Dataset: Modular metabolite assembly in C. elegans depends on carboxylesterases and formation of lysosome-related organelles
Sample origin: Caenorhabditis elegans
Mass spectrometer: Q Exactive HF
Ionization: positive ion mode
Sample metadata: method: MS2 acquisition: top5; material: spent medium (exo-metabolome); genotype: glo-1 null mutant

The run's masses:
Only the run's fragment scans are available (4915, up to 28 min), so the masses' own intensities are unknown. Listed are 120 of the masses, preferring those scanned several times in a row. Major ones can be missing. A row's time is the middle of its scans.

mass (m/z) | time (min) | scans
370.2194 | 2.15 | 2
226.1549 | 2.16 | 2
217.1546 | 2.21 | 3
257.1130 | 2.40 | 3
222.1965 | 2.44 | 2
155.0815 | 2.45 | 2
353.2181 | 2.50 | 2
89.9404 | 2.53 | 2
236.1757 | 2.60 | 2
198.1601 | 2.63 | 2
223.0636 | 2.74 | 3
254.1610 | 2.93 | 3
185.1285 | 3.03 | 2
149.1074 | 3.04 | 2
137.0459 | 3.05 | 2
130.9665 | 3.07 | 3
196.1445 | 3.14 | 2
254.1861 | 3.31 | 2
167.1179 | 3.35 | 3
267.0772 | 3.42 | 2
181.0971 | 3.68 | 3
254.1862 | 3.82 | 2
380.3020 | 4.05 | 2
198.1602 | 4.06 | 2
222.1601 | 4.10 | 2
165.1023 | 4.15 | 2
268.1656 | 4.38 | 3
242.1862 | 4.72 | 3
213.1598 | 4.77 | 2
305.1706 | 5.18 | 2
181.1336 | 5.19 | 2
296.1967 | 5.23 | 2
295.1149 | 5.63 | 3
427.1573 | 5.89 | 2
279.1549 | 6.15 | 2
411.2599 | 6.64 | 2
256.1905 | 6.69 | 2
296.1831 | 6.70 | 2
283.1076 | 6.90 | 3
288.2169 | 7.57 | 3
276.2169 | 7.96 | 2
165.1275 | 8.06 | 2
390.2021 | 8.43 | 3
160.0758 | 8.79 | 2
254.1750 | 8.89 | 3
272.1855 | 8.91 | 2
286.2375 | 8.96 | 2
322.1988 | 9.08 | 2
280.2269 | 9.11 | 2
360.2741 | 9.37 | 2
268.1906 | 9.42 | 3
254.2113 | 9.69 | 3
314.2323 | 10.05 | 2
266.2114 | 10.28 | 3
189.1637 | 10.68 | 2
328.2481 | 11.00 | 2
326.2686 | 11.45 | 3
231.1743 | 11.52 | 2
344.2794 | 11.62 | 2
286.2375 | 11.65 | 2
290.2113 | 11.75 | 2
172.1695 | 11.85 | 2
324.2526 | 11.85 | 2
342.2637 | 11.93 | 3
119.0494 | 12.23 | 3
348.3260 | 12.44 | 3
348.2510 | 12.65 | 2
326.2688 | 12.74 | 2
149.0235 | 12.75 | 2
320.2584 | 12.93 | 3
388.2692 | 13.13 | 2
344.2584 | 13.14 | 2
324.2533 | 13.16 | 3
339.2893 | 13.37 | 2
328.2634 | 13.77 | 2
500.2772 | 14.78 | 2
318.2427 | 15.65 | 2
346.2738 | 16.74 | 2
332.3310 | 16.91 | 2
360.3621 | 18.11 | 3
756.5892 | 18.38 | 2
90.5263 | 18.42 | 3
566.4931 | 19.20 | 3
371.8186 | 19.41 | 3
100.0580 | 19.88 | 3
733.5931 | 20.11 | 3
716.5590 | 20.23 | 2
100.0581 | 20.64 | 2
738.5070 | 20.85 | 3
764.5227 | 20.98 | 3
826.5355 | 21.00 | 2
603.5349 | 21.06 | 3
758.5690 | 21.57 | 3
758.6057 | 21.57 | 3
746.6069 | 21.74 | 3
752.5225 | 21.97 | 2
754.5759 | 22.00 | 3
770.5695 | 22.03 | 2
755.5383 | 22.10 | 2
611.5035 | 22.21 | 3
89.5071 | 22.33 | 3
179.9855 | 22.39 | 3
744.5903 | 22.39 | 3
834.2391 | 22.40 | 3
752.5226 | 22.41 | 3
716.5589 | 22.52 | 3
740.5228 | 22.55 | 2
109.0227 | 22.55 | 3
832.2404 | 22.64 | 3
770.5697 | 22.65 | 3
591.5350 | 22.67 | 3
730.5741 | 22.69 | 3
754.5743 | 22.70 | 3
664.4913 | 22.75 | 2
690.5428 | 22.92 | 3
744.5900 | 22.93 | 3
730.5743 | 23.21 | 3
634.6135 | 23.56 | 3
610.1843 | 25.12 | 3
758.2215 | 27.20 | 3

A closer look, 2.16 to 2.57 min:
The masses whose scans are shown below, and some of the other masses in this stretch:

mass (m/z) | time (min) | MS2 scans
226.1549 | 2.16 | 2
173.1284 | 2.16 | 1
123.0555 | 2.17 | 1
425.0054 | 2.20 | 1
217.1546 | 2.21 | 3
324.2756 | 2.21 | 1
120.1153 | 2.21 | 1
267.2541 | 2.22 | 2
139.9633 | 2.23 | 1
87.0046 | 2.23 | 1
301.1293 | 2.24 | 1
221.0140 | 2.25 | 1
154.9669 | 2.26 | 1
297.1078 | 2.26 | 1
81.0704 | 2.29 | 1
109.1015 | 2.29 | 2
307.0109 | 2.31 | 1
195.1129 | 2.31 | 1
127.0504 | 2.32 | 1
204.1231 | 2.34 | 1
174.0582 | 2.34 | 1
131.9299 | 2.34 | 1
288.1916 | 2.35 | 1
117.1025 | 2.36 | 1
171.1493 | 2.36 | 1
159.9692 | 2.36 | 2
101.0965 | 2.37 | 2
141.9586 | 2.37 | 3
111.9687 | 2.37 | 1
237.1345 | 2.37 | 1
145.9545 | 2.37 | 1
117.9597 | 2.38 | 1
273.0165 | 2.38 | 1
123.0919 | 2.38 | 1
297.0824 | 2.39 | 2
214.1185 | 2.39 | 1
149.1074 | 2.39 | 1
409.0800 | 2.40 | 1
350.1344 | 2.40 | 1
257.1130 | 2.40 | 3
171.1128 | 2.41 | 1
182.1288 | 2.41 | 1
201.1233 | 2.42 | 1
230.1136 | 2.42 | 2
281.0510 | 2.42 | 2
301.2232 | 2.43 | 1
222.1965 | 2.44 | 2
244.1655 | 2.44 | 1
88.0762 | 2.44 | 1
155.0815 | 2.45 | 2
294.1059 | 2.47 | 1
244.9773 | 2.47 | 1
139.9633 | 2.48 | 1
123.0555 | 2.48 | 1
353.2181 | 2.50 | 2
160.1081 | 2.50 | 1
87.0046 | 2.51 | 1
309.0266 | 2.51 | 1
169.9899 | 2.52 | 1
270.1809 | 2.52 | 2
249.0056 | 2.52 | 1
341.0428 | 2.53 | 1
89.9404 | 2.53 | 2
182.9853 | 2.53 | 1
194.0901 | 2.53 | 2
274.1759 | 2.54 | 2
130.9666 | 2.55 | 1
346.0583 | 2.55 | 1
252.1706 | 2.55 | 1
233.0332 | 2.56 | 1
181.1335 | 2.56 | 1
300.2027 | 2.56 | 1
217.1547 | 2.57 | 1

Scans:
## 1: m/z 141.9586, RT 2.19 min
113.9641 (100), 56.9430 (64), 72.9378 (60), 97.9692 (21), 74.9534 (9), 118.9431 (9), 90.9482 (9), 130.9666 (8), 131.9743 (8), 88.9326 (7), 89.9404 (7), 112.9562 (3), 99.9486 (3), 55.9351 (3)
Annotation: Likely inorganic or metal-containing ion.

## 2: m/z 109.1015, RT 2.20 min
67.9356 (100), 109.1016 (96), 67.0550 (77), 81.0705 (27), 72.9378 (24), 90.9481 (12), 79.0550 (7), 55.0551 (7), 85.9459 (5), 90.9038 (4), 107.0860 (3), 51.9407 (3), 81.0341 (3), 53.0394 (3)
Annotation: Composition C8H13+; not identified further.

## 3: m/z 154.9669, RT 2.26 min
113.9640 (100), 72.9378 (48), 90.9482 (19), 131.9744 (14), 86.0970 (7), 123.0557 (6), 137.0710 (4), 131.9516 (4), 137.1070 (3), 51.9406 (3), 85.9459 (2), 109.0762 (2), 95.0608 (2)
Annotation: Likely inorganic or metal-containing ion.

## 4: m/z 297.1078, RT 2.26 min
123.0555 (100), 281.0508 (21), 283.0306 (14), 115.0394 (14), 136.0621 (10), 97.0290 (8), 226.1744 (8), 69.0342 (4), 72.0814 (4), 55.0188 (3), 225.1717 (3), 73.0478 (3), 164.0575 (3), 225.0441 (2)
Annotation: Composition C13H17N2O6+; not identified further.
Peak formulas, by exact mass:
- 69.0342 = C4H5O+
- 97.0290 = C5H5O2+
- 115.0394 = C5H7O3+ (C8H10N2O3 lost)
- 123.0555 = C6H7N2O+ (C7H10O5 lost)
Structure candidates for C13H17N2O6 [M]+, most likely first:
- CC(=O)OCC1OC([n+]2cccc(C(N)=O)c2)C(O)C1O 0.39
- CC(=O)OC1C(O)C(CO)OC1[n+]1cccc(C(N)=O)c1 (in silico) 0.05
- something else 0.56

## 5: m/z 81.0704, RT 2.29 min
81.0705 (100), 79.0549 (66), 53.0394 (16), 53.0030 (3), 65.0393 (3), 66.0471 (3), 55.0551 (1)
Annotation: Neutral losses: C2H4 to 53.0394. Low-mass fragments fit 79.0549 C6H7+. Formula: undetermined. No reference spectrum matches.

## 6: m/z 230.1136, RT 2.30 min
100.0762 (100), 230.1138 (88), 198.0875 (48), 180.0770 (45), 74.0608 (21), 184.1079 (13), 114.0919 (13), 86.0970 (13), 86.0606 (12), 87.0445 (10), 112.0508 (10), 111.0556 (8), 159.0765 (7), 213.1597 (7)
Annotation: Likely formula C9H15N3O4 ([M+H]+, ion C9H16N3O4+).
Peak formulas, by exact mass:
- 74.0608 = C3H8NO+ (C6H8N2O3 lost)
- 86.0606 = C4H8NO+ (C5H8N2O3 lost)
- 86.0970 = C5H12N+ (C4H4N2O4 lost)
- 87.0445 = C4H7O2+ (C5H9N3O2 lost)
- 100.0762 = C5H10NO+ (C4H6N2O3 lost)
- 111.0556 = C5H7N2O+ (C4H9NO3 lost)
- 112.0508 = C4H6N3O+ (C5H10O3 lost)
- 114.0919 = C6H12NO+ (C3H4N2O3 lost)
- 159.0765 = C6H11N2O3+ (C3H5NO lost)
- 180.0770 = C8H10N3O2+
- 184.1079 = C8H14N3O2+ (CH2O2 lost)
- 198.0875 = C8H12N3O3+ (CH4O lost)
- 230.1138 = C9H16N3O4+ precursor

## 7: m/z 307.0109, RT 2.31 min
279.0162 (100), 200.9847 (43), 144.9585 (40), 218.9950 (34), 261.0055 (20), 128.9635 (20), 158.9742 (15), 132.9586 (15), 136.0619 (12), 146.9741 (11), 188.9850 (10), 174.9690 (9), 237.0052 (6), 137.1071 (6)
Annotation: Neutral losses: CO to 279.0162, CH2O2 to 261.0055, C6H10O5 to 144.9585. Formula candidates: C8H14NaO7P2+, score 0.10. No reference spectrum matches.

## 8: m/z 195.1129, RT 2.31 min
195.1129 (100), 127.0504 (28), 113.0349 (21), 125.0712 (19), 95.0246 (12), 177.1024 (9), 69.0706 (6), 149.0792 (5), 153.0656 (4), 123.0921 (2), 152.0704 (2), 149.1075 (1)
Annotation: Composition C10H15N2O2+; not identified further.
Peak formulas, by exact mass:
- 69.0706 = C5H9+ (C5H6N2O2 lost)
- 95.0246 = C4H3N2O+ (C6H12O lost)
- 113.0349 = C4H5N2O2+ (C6H10 lost)
- 123.0921 = C7H11N2+ (C3H4O2 lost)
- 125.0712 = C6H9N2O+ (C4H6O lost)
- 127.0504 = C5H7N2O2+ (C5H8 lost)
- 149.1075 = C9H13N2+ (CH2O2 lost)
- 152.0704 = C8H10NO2+ (C2H5N lost)
- 153.0656 = C7H9N2O2+ (C3H6 lost)
- 177.1024 = C10H13N2O+ (H2O lost)
- 195.1129 = C10H15N2O2+ precursor

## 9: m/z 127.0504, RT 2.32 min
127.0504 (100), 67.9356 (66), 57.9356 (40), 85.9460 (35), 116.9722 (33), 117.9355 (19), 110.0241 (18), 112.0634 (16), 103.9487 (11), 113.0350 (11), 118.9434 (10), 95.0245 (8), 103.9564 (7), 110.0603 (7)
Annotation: Ion formula probably C5H7N2O2+.

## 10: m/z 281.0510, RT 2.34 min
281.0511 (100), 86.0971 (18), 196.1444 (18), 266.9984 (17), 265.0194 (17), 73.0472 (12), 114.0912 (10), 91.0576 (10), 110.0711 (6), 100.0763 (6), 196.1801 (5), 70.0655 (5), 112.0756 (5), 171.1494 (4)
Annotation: Likely siloxane background ion. This scan alone may not settle the call.

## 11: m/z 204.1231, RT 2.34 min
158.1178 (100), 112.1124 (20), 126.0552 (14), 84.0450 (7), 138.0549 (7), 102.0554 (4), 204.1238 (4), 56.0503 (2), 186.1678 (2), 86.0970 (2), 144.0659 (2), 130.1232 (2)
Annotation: Composition C9H18NO4+; not identified further. Class: Carboxylic acids and derivatives.
Peak formulas, by exact mass:
- 84.0450 = C4H6NO+ (C5H12O3 lost)
- 102.0554 = C4H8NO2+ (C5H10O2 lost)
- 112.1124 = C7H14N+ (C2H4O4 lost)
- 126.0552 = C6H8NO2+
- 138.0549 = C7H8NO2+
- 158.1178 = C8H16NO2+ (CH2O2 lost)
- 204.1238 = C9H18NO4+ precursor

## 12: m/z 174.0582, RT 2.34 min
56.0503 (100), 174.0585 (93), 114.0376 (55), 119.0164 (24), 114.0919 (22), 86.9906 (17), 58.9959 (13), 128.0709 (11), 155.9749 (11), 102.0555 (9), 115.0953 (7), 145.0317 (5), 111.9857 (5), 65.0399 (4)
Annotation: Composition C7H12NO2S+; not identified further. Class: Carboxylic acids and derivatives.
Peak formulas, by exact mass:
- 56.0503 = C3H6N+ (C4H6O2S lost)
- 58.9959 = C2H3S+ (C5H9NO2 lost)
- 86.9906 = C3H3OS+ (C4H9NO lost)
- 102.0555 = C4H8NO2+ (C3H4S lost)
- 111.9857 = C4H2NOS+
- 114.0376 = C5H8NS+ (C2H4O2 lost)
- 114.0919 = C6H12NO+ (COS lost)
- 119.0164 = C4H7O2S+ (C3H5N lost)
- 128.0709 = C6H10NO2+ (CH2S lost)
- 145.0317 = C6H9O2S+ (CH3N lost)
- 174.0585 = C7H12NO2S+ precursor

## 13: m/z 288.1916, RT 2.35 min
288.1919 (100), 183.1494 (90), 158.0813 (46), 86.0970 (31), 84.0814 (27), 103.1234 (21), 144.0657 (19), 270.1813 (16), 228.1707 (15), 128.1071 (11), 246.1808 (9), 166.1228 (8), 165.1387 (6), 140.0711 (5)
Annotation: Likely formula C13H25N3O4 ([M+H]+, ion C13H26N3O4+). Class: Carboxylic acids and derivatives.
Peak formulas, by exact mass:
- 84.0814 = C5H10N+
- 86.0970 = C5H12N+
- 103.1234 = C5H15N2+ (C8H11NO4 lost)
- 128.1071 = C7H14NO+ (C6H12N2O3 lost)
- 140.0711 = C7H10NO2+ (C6H16N2O2 lost)
- 144.0657 = C6H10NO3+ (C7H16N2O lost)
- 158.0813 = C7H12NO3+ (C6H14N2O lost)
- 165.1387 = C10H17N2+ (C3H9NO4 lost)
- 166.1228 = C10H16NO+ (C3H10N2O3 lost)
- 183.1494 = C10H19N2O+ (C3H7NO3 lost)
- 228.1707 = C11H22N3O2+ (C2H4O2 lost)
- 288.1919 = C13H26N3O4+ precursor
Structure candidates for C13H25N3O4 [M+H]+, most likely first:
- CC(=O)NC(CCCC(=O)NCCCCCN)C(=O)O (in silico) 0.11
- something else 0.89

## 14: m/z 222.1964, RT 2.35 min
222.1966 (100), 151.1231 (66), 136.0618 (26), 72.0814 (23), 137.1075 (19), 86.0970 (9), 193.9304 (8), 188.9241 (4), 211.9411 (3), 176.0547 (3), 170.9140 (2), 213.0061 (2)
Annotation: Composition C13H24N3+; not identified further.
Peak formulas, by exact mass:
- 72.0814 = C4H10N+ (C9H14N2 lost)
- 86.0970 = C5H12N+ (C8H12N2 lost)
- 137.1075 = C8H13N2+ (C5H11N lost)
- 151.1231 = C9H15N2+ (C4H9N lost)
- 222.1966 = C13H24N3+ precursor

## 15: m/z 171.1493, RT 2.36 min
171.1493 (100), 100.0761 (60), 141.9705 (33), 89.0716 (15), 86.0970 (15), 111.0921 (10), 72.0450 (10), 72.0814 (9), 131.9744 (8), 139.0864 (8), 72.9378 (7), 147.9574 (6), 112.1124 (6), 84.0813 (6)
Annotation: Likely formula C9H18N2O ([M+H]+, ion C9H19N2O+).
Peak formulas, by exact mass:
- 72.0450 = C3H6NO+ (C6H13N lost)
- 72.0814 = C4H10N+ (C5H9NO lost)
- 84.0813 = C5H10N+ (C4H9NO lost)
- 86.0970 = C5H12N+ (C4H7NO lost)
- 89.0716 = C3H9N2O+ (C6H10 lost)
- 100.0761 = C5H10NO+ (C4H9N lost)
- 111.0921 = C6H11N2+ (C3H8O lost)
- 112.1124 = C7H14N+ (C2H5NO lost)
- 171.1493 = C9H19N2O+ precursor

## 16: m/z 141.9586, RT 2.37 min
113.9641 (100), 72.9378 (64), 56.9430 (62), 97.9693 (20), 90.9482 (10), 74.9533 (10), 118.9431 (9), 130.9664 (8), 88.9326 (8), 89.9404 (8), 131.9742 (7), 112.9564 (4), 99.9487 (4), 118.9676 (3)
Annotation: Likely inorganic or metal-containing ion.

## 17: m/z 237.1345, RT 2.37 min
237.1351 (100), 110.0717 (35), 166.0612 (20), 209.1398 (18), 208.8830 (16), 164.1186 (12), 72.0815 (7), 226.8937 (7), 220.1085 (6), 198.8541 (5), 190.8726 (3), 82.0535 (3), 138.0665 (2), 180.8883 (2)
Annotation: Composition C11H17N4O2+; not identified further. Class: Carboxylic acids and derivatives.
Peak formulas, by exact mass:
- 72.0815 = C4H10N+ (C7H7N3O2 lost)
- 110.0717 = C5H8N3+ (C6H9NO2 lost)
- 138.0665 = C6H8N3O+ (C5H9NO lost)
- 164.1186 = C9H14N3+ (C2H3NO2 lost)
- 166.0612 = C7H8N3O2+ (C4H9N lost)
- 209.1398 = C10H17N4O+ (CO lost)
- 220.1085 = C11H14N3O2+ (NH3 lost)
- 237.1351 = C11H17N4O2+ precursor
Structure candidates for C11H18N4O3 [M+H-H2O]+, most likely first:
- valylhistidine, CC(C)C(N)C(=O)NC(Cc1cnc[nH]1)C(=O)O 0.21
- something else 0.79

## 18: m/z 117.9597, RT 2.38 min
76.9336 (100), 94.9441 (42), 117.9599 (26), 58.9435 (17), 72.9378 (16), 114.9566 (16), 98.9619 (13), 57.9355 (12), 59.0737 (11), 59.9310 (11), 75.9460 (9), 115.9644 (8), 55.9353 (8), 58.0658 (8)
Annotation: Likely inorganic or metal-containing ion.

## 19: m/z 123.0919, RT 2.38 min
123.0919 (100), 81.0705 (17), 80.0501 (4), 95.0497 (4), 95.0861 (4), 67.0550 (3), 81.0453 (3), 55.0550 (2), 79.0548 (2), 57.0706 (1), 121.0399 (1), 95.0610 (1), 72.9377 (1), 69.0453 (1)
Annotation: Composition C7H11N2+; not identified further.
Peak formulas, by exact mass:
- 55.0550 = C4H7+ (C3H4N2 lost)
- 57.0706 = C4H9+ (C3H2N2 lost)
- 67.0550 = C5H7+ (C2H4N2 lost)
- 69.0453 = C3H5N2+ (C4H6 lost)
- 79.0548 = C6H7+ (CH4N2 lost)
- 80.0501 = C5H6N+ (C2H5N lost)
- 81.0453 = C4H5N2+ (C3H6 lost)
- 81.0705 = C6H9+ (CH2N2 lost)
- 95.0610 = C5H7N2+ (C2H4 lost)
- 123.0919 = C7H11N2+ precursor

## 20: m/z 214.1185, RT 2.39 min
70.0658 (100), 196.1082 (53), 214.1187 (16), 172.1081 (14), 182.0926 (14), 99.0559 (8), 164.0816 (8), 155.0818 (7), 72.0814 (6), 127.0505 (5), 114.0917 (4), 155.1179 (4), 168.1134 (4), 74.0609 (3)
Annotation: Composition C9H16N3O3+; not identified further.
Peak formulas, by exact mass:
- 70.0658 = C4H8N+ (C5H8N2O3 lost)
- 72.0814 = C4H10N+ (C5H6N2O3 lost)
- 99.0559 = C4H7N2O+ (C5H9NO2 lost)
- 114.0917 = C6H12NO+ (C3H4N2O2 lost)
- 127.0505 = C5H7N2O2+ (C4H9NO lost)
- 155.0818 = C7H11N2O2+ (C2H5NO lost)
- 155.1179 = C8H15N2O+ (CHNO2 lost)
- 164.0816 = C8H10N3O+
- 172.1081 = C7H14N3O2+ (C2H2O lost)
- 182.0926 = C8H12N3O2+ (CH4O lost)
- 196.1082 = C9H14N3O2+ (H2O lost)
- 214.1187 = C9H16N3O3+ precursor

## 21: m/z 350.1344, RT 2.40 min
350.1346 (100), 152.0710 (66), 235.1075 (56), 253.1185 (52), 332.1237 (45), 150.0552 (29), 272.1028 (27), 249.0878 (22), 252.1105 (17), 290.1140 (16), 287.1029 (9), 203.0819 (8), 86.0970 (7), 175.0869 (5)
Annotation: Ion formula probably C16H20N3O6+.
Peak formulas, by exact mass:
- 86.0970 = C5H12N+
- 150.0552 = C8H8NO2+
- 152.0710 = C8H10NO2+ (C8H10N2O4 lost)
- 175.0869 = C10H11N2O+ (C6H9NO5 lost)
- 203.0819 = C11H11N2O2+ (C5H9NO4 lost)
- 249.0878 = C12H13N2O4+ (C4H7NO2 lost)
- 253.1185 = C12H17N2O4+ (C4H3NO2 lost)
- 287.1029 = C15H15N2O4+ (CH5NO2 lost)
- 290.1140 = C14H16N3O4+ (C2H4O2 lost)
- 350.1346 = C16H20N3O6+ precursor

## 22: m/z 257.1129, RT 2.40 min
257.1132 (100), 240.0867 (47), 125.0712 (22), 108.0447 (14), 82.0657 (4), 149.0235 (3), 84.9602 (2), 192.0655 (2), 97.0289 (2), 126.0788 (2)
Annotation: Tentatively 1-(beta-Ribofuranosyl)-1,4-dihydronicotinamide, NC(=O)C1=CN(C2OC(CO)C(O)C2O)C=CC1 (C11H16N2O5, [M+H]+).
Peak formulas, by exact mass:
- 82.0657 = C5H8N+ (C6H9NO5 lost)
- 108.0447 = C6H6NO+ (C5H11NO4 lost)
- 125.0712 = C6H9N2O+ (C5H8O4 lost)
- 149.0235 = C8H5O3+
- 240.0867 = C11H14NO5+ (NH3 lost)
- 257.1132 = C11H17N2O5+ precursor
Structure candidates for C11H16N2O5 [M+H]+, most likely first:
- 1-(beta-Ribofuranosyl)-1,4-dihydronicotinamide, NC(=O)C1=CN(C2OC(CO)C(O)C2O)C=CC1 0.59
- NC(=O)C1=CN(C2(O)COC(CO)C2O)C=CC1 0.03
- something else 0.38

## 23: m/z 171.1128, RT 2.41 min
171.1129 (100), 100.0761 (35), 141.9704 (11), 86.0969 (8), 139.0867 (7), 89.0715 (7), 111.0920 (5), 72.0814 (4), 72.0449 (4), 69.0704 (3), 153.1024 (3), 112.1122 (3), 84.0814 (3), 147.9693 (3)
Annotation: Composition C8H15N2O2+; not identified further.
Peak formulas, by exact mass:
- 69.0704 = C5H9+ (C3H6N2O2 lost)
- 72.0449 = C3H6NO+ (C5H9NO lost)
- 72.0814 = C4H10N+ (C4H5NO2 lost)
- 84.0814 = C5H10N+ (C3H5NO2 lost)
- 86.0969 = C5H12N+ (C3H3NO2 lost)
- 89.0715 = C3H9N2O+ (C5H6O lost)
- 100.0761 = C5H10NO+ (C3H5NO lost)
- 111.0920 = C6H11N2+ (C2H4O2 lost)
- 112.1122 = C7H14N+ (CHNO2 lost)
- 139.0867 = C7H11N2O+ (CH4O lost)
- 153.1024 = C8H13N2O+ (H2O lost)
- 171.1129 = C8H15N2O2+ precursor

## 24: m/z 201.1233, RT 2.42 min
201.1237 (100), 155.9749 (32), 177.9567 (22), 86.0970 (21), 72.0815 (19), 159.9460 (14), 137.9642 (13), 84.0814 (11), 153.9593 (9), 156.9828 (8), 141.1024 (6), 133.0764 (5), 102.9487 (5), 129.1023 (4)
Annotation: Ion formula probably C9H17N2O3+.

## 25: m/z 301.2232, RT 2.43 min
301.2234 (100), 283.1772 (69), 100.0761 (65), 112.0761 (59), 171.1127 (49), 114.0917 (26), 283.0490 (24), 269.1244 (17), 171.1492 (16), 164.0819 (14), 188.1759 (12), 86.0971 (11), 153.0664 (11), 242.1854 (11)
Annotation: Low-mass fragments fit 114.0917 C6H12NO+, 112.0761 C6H10NO+, 100.0761 C5H10NO+, 86.0971 C5H12N+. Often a marker: 86.0971 (leucine or isoleucine immonium); isomers are possible. Formula: undetermined. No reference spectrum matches.

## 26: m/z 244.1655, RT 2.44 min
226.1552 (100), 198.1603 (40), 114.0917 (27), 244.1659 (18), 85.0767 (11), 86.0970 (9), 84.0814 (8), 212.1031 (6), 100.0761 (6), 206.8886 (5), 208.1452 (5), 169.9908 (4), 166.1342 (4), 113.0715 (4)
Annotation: Likely formula C11H21N3O3 ([M+H]+, ion C11H22N3O3+).
Peak formulas, by exact mass:
- 84.0814 = C5H10N+ (C6H12N2O3 lost)
- 85.0767 = C4H9N2+ (C7H13NO3 lost)
- 86.0970 = C5H12N+ (C6H10N2O3 lost)
- 100.0761 = C5H10NO+ (C6H12N2O2 lost)
- 114.0917 = C6H12NO+ (C5H10N2O2 lost)
- 166.1342 = C9H16N3+ (C2H6O3 lost)
- 198.1603 = C10H20N3O+ (CH2O2 lost)
- 208.1452 = C11H18N3O+ (2 H2O lost)
- 226.1552 = C11H20N3O2+ (H2O lost)
- 244.1659 = C11H22N3O3+ precursor

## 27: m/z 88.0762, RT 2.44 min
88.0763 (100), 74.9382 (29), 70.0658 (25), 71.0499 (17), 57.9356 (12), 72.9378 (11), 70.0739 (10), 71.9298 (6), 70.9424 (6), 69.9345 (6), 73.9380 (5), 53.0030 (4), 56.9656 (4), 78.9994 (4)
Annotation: Neutral losses: NH3 to 71.0499, H2O to 70.0658. Low-mass fragments fit 71.0499 C4H7O+, 70.0658 C4H8N+. Often a marker: 70.0658 (proline immonium); isomers are possible. Formula: undetermined. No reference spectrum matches.

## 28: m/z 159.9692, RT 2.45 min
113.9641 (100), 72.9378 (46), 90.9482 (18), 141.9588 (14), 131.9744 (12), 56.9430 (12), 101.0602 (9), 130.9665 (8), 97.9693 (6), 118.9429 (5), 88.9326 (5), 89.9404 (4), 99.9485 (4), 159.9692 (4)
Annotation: Likely inorganic or metal-containing ion.

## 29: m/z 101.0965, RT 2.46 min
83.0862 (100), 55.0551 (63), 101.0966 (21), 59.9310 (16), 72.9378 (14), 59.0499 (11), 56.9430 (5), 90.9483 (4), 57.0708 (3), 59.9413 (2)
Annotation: Likely formula C6H12O ([M+H]+, ion C6H13O+).
Peak formulas, by exact mass:
- 55.0551 = C4H7+ (C2H6O lost)
- 59.0499 = C3H7O+ (C3H6 lost)
- 83.0862 = C6H11+ (H2O lost)
- 101.0966 = C6H13O+ precursor

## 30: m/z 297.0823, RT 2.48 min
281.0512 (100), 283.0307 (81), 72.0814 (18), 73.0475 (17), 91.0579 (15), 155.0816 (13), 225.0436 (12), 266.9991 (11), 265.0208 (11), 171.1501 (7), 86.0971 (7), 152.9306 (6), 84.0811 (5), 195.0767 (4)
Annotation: Low-mass fragments fit 86.0971 C5H12N+, 72.0814 C4H10N+. Formula: undetermined. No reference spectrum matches.

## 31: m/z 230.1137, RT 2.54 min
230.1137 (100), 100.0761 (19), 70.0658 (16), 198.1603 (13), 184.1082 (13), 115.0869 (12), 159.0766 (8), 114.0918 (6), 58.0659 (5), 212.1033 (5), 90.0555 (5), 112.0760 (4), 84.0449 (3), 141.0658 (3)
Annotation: Composition C9H16N3O4+; not identified further.
Peak formulas, by exact mass:
- 58.0659 = C3H8N+ (C6H8N2O4 lost)
- 70.0658 = C4H8N+ (C5H8N2O4 lost)
- 84.0449 = C4H6NO+ (C5H10N2O3 lost)
- 90.0555 = C3H8NO2+ (C6H8N2O2 lost)
- 100.0761 = C5H10NO+ (C4H6N2O3 lost)
- 112.0760 = C6H10NO+ (C3H6N2O3 lost)
- 114.0918 = C6H12NO+ (C3H4N2O3 lost)
- 115.0869 = C5H11N2O+ (C4H5NO3 lost)
- 141.0658 = C6H9N2O2+ (C3H7NO2 lost)
- 159.0766 = C6H11N2O3+ (C3H5NO lost)
- 184.1082 = C8H14N3O2+ (CH2O2 lost)
- 212.1033 = C9H14N3O3+ (H2O lost)
- 230.1137 = C9H16N3O4+ precursor

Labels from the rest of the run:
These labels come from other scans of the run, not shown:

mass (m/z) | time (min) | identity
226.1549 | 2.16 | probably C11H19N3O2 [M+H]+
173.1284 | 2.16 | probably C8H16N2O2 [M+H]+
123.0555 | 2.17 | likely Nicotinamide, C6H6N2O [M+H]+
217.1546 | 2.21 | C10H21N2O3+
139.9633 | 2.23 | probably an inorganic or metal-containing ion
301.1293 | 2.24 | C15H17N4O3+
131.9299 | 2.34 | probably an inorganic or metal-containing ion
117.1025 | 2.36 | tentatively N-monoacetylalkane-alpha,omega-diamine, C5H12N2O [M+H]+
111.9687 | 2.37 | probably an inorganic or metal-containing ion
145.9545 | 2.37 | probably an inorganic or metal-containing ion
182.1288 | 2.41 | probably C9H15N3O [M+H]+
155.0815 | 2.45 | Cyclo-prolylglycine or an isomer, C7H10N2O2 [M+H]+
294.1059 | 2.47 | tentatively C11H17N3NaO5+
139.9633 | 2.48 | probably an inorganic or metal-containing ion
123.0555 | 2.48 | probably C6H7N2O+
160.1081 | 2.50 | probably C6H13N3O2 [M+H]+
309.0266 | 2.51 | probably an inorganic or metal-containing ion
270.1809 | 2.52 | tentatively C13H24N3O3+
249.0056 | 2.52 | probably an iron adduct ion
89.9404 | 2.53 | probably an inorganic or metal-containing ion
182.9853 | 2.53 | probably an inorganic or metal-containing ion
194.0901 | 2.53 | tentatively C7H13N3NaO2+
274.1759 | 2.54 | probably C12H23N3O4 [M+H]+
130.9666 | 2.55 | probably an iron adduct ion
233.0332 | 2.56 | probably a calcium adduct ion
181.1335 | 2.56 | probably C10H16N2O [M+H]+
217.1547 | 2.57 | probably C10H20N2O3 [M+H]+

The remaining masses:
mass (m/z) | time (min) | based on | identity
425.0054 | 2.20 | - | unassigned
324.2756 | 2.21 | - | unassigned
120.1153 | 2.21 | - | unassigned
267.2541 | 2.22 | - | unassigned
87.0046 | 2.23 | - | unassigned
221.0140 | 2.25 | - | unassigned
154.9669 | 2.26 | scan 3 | probably an inorganic or metal-containing ion
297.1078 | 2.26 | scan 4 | C13H17N2O6+
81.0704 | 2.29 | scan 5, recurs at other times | unassigned (perhaps background, or a peak's tail)
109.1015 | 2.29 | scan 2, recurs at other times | probably C8H13+ (perhaps background, or a peak's tail)
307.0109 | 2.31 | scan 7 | unassigned
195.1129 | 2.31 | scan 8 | C10H15N2O2+
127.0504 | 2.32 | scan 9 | tentatively C5H7N2O2+
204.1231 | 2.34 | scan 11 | C9H18NO4+
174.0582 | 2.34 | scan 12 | C7H12NO2S+
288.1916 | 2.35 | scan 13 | probably C13H25N3O4 [M+H]+
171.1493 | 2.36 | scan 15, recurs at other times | probably C9H18N2O [M+H]+ (perhaps background, or a peak's tail)
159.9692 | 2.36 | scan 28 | probably an inorganic or metal-containing ion
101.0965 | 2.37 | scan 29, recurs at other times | probably C6H12O [M+H]+ (perhaps background, or a peak's tail)
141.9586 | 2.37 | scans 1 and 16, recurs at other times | probably an inorganic or metal-containing ion (perhaps background, or a peak's tail)
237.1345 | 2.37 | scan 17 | C11H17N4O2+
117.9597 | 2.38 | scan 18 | probably an inorganic or metal-containing ion
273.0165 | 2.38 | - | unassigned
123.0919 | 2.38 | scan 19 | C7H11N2+
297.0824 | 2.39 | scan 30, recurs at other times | unassigned (perhaps background, or a peak's tail)
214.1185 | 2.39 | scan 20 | C9H16N3O3+
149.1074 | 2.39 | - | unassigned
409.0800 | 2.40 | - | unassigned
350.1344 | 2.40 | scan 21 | tentatively C16H20N3O6+
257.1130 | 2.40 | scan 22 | tentatively 1-(beta-Ribofuranosyl)-1,4-dihydronicotinamide, C11H16N2O5 [M+H]+
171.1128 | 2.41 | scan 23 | C8H15N2O2+
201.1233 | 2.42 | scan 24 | tentatively C9H17N2O3+
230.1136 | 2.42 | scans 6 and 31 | probably C9H15N3O4 [M+H]+
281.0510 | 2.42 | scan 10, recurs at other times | probably a siloxane background ion (perhaps background, or a peak's tail)
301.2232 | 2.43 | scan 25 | unassigned
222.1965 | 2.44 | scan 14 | C13H24N3+
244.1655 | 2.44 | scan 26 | probably C11H21N3O3 [M+H]+
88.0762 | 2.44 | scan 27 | unassigned
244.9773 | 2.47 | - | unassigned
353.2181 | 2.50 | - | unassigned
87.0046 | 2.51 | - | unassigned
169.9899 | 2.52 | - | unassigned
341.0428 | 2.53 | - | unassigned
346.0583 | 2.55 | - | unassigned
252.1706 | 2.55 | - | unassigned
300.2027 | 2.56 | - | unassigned